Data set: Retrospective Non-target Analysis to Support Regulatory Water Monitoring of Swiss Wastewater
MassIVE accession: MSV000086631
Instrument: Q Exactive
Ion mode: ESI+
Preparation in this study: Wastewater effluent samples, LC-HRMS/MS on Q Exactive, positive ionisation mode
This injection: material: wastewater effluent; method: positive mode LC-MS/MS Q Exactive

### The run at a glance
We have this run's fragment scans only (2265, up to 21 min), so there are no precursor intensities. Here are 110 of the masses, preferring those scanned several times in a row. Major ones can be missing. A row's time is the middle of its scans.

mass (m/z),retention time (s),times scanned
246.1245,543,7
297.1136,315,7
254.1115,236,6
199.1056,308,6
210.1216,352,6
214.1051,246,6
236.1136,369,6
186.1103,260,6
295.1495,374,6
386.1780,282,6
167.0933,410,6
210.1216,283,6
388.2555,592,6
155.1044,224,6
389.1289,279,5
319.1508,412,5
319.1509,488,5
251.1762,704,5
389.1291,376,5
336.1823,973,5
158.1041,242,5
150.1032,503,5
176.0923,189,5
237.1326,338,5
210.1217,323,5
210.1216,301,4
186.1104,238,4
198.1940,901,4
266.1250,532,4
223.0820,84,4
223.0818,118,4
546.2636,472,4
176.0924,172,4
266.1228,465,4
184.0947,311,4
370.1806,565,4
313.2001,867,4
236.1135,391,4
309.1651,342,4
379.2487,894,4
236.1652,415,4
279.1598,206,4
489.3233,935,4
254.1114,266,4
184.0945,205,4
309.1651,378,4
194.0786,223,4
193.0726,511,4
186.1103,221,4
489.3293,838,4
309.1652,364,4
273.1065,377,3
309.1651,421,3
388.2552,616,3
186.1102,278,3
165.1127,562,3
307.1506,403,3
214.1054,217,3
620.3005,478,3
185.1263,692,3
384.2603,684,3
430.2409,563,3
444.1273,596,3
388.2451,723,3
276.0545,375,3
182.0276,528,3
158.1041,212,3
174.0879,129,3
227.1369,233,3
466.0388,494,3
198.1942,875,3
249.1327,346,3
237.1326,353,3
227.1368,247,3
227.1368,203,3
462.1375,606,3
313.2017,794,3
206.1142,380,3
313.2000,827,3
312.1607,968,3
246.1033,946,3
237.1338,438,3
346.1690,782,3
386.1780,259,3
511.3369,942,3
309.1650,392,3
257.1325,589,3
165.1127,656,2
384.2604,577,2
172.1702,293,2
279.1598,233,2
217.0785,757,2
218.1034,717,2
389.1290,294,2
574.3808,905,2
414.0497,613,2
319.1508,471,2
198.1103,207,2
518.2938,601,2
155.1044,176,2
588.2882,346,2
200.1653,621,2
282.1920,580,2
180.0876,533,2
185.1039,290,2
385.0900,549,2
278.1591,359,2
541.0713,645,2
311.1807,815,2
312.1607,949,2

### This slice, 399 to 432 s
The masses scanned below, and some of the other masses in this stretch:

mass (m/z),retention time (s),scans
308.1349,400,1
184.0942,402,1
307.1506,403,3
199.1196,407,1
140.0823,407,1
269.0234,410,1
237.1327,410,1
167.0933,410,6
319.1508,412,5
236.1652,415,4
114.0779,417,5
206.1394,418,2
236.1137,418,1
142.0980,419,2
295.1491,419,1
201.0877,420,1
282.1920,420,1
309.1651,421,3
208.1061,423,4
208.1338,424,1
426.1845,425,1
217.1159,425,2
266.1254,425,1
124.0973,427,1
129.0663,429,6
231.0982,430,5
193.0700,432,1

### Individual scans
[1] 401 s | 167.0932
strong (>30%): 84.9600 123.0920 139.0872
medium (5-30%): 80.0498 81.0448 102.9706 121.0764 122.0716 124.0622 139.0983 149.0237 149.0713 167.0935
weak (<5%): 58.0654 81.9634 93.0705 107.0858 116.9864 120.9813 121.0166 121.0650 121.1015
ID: Ion formula probably C7H11N4O+.

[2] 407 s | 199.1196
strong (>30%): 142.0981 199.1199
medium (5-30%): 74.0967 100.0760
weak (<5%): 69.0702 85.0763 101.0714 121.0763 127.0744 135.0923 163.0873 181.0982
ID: [M+H]+ of C8H14N4O2; best candidate, uncertain: Mebicar, CN1C(=O)N(C)C2C1N(C)C(=O)N2C. Likely class: Azolidines.
Ranked candidates for C8H14N4O2 [M+H]+:
Mebicar, CN1C(=O)N(C)C2C1N(C)C(=O)N2C: 69%
none of these: 31%
Annotated peaks:
m/z 199.1199 C8H15N4O2+ (precursor)
m/z 142.0981 C6H12N3O+ loss of C2H3NO
m/z 100.0760 C5H10NO+ loss of C3H5N3O
m/z 85.0763 C4H9N2+ loss of C4H6N2O2
m/z 74.0967 C4H12N+ loss of C4H3N3O2

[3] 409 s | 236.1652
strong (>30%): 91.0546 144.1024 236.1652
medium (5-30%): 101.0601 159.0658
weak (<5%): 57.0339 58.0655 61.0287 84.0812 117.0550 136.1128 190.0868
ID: Likely formula C14H22NO2 ([M]+, ion C14H22NO2+).
Ranked candidates for C14H22NO2 [M]+:
C[N+](C)(CCCCC(=O)O)Cc1ccccc1 (in silico): 17%
none of these: 83%
Annotated peaks:
m/z 236.1652 C14H22NO2+ (precursor)
m/z 144.1024 C7H14NO2+ loss of C7H8
m/z 101.0601 C5H9O2+ loss of C9H13N
m/z 91.0546 C7H7+ loss of C7H15NO2
m/z 57.0339 C3H5O+ loss of C11H17NO

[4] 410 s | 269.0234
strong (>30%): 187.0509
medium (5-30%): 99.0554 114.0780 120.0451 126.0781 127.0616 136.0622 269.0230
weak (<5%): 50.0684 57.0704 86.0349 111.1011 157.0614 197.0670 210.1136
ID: Candidate ion formulas, none certain: C10H9N2O5S+ 0.83. The first would be C10H8N2O5S as [M+H]+. Assuming C10H9N2O5S+: assigned product ions: 187.0509 C10H7N2O2+, 120.0451 C7H6NO+.

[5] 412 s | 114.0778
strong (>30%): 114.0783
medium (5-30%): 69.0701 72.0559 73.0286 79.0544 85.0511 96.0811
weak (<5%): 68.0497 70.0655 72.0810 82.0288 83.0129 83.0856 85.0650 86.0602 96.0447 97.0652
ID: Likely formula C3H7N5 ([M+H]+, ion C3H8N5+).

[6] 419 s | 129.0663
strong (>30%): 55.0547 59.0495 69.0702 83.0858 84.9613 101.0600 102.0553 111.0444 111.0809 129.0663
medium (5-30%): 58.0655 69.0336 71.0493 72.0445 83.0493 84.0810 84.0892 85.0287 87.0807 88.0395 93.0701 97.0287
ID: Ion formula C5H9N2O2+; adduct and structure open.

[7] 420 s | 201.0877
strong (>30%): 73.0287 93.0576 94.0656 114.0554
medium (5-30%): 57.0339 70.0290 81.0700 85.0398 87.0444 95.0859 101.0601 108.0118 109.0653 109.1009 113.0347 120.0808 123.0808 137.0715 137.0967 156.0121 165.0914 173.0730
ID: Ion formula probably C8H13N2O4+.
Annotated peaks:
m/z 137.0715 C7H9N2O+ loss of CH2O2 + H2O
m/z 114.0554 C5H8NO2+ loss of C3H5NO2
m/z 113.0347 C4H5N2O2+ loss of C4H8O2
m/z 109.0653 C7H9O+ loss of CH4N2O3
m/z 101.0601 C5H9O2+ loss of C3H4N2O2
m/z 95.0859 C7H11+ loss of CH2N2O4
m/z 94.0656 C6H8N+ loss of C2H5NO4
m/z 93.0576 C6H7N+•
m/z 87.0444 C4H7O2+ loss of C4H6N2O2
m/z 85.0398 C3H5N2O+ loss of C5H8O3
m/z 81.0700 C6H9+ loss of C2H4N2O4
m/z 73.0287 C3H5O2+ loss of C5H8N2O2
m/z 70.0290 C3H4NO+ loss of C5H9NO3
m/z 57.0339 C3H5O+ loss of C5H8N2O3

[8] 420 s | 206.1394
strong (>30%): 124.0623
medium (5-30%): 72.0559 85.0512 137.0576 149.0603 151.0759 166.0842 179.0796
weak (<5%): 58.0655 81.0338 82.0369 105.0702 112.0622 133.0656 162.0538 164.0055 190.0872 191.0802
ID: By mass alone: 72.0559 C2H6N3+.

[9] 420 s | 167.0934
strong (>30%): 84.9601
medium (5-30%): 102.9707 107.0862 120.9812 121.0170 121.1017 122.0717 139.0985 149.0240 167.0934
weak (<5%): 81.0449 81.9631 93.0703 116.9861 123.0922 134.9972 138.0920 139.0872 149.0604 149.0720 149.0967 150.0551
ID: Ion formula probably C7H11N4O+. Some main peaks are unassigned, so the spectrum may be mixed.

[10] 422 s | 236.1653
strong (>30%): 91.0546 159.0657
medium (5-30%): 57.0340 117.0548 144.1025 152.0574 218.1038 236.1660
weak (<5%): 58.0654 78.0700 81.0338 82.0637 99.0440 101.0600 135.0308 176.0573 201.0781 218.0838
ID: Ion formula probably C14H22NO2+.

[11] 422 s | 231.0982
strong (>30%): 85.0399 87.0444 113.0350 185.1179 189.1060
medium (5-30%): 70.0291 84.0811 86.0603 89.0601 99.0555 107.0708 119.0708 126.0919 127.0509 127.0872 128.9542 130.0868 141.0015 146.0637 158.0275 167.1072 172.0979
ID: Ion formula C9H15N2O5+; adduct and structure open.
Annotated peaks:
m/z 172.0979 C8H14NO3+ loss of CHNO2
m/z 130.0868 C6H12NO2+ loss of C3H3NO3
m/z 127.0872 C6H11N2O+ loss of C3H4O4
m/z 127.0509 C5H7N2O2+ loss of C4H8O3
m/z 126.0919 C7H12NO+ loss of C2H3NO4
m/z 119.0708 C5H11O3+ loss of C4H4N2O2
m/z 113.0350 C4H5N2O2+ loss of C5H10O3
m/z 107.0708 C4H11O3+ loss of C5H4N2O2
m/z 99.0555 C4H7N2O+ loss of C5H8O4
m/z 89.0601 C4H9O2+ loss of C5H6N2O3
m/z 87.0444 C4H7O2+ loss of C5H8N2O3
m/z 86.0603 C4H8NO+ loss of C5H7NO4
m/z 85.0399 C3H5N2O+ loss of C6H10O4
m/z 84.0811 C5H10N+ loss of C4H5NO5
m/z 70.0291 C3H4NO+ loss of C6H11NO4

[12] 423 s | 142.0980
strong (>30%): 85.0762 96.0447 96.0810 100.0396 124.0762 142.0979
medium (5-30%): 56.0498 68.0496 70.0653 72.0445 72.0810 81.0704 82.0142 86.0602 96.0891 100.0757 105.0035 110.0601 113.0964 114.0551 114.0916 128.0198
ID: Ion formula probably C6H12N3O+. Possibly formed in the source.

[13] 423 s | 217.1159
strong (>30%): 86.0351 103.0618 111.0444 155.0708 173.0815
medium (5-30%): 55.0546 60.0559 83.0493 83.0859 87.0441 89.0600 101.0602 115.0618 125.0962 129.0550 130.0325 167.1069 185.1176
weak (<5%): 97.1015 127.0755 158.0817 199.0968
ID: By mass alone: 89.0600 C4H9O2+.

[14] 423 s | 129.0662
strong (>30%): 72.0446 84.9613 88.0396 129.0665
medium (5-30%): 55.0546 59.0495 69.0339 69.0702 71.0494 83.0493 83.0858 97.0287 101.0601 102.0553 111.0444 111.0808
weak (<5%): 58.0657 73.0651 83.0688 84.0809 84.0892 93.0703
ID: Ion formula C5H9N2O2+; adduct and structure open.

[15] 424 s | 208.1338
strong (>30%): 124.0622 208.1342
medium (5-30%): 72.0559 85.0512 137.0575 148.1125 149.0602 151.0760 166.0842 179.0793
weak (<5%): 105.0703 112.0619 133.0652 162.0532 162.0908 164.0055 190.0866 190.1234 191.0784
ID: Ion formula C12H18NO2+; adduct and structure open. A better scan would help confirm this. Some main peaks are unassigned, so the spectrum may be mixed.

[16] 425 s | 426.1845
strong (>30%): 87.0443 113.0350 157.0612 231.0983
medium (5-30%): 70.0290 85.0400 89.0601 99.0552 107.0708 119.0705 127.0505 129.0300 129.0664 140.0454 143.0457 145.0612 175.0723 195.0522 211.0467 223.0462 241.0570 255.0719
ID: By mass alone: 157.0612 C6H9N2O3+, 145.0612 C5H9N2O3+, 143.0457 C5H7N2O3+, 129.0664 C5H9N2O2+, 127.0505 C5H7N2O2+, 119.0705 C5H11O3+, 113.0350 C4H5N2O2+, 107.0708 C4H11O3+, 99.0552 C4H7N2O+, 89.0601 C4H9O2+, 87.0443 C4H7O2+, 85.0400 C3H5N2O+, 70.0290 C3H4NO+.

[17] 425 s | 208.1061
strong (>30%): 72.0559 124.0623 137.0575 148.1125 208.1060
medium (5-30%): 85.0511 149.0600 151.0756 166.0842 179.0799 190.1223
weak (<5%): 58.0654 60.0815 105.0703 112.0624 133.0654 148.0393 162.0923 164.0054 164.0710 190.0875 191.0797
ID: By mass alone: 72.0559 C2H6N3+.

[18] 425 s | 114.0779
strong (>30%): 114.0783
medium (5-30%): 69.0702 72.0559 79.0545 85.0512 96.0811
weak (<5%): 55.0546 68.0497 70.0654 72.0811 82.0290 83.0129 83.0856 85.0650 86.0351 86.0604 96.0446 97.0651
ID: Likely formula C3H7N5 ([M+H]+, ion C3H8N5+).

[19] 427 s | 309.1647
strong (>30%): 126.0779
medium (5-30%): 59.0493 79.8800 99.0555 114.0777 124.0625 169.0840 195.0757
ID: By mass alone: 99.0555 C4H7N2O+, 59.0493 C3H7O+.

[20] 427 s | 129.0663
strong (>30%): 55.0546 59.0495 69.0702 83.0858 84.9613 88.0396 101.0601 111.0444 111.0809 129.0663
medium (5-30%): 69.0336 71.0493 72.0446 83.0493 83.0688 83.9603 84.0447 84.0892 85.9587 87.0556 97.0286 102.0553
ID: Ion formula C5H9N2O2+; adduct and structure open.

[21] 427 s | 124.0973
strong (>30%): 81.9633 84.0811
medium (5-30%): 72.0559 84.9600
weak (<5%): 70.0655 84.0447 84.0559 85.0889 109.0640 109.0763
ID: No annotation.

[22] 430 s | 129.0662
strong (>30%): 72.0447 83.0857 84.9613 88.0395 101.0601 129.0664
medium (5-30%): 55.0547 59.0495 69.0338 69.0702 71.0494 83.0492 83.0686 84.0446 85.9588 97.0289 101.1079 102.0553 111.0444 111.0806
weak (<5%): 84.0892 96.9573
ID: Ion formula C5H9N2O2+; adduct and structure open.

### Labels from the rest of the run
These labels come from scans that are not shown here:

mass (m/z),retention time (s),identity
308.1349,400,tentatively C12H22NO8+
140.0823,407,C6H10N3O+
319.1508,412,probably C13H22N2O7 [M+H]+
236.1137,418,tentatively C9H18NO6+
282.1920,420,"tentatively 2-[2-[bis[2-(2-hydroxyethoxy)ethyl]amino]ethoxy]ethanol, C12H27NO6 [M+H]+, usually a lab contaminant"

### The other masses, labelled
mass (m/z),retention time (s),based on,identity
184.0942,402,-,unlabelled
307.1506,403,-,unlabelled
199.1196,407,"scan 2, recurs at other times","tentatively Mebicar, C8H14N4O2 [M+H]+ (perhaps background, or a peak's tail)"
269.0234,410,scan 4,unlabelled
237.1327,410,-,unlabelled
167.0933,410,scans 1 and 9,tentatively C7H11N4O+
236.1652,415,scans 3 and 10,probably C14H22NO2 [M]+
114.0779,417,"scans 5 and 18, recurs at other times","probably C3H7N5 [M+H]+ (perhaps background, or a peak's tail)"
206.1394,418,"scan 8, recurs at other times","unlabelled (perhaps background, or a peak's tail)"
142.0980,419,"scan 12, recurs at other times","tentatively C6H12N3O+ (perhaps background, or a peak's tail)"
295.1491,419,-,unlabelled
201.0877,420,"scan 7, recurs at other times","tentatively C8H13N2O4+ (perhaps background, or a peak's tail)"
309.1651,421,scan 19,unlabelled
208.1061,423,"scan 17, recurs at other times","unlabelled (perhaps background, or a peak's tail)"
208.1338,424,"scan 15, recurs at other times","probably C12H18NO2+ (the spectrum may be mixed) (perhaps background, or a peak's tail)"
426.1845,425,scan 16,unlabelled
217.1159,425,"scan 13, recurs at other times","unlabelled (perhaps background, or a peak's tail)"
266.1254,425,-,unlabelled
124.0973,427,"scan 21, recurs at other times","unlabelled (perhaps background, or a peak's tail)"
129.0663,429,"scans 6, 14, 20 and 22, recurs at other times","probably C5H9N2O2+ (perhaps background, or a peak's tail)"
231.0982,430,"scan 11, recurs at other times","C9H15N2O5+ (perhaps background, or a peak's tail)"
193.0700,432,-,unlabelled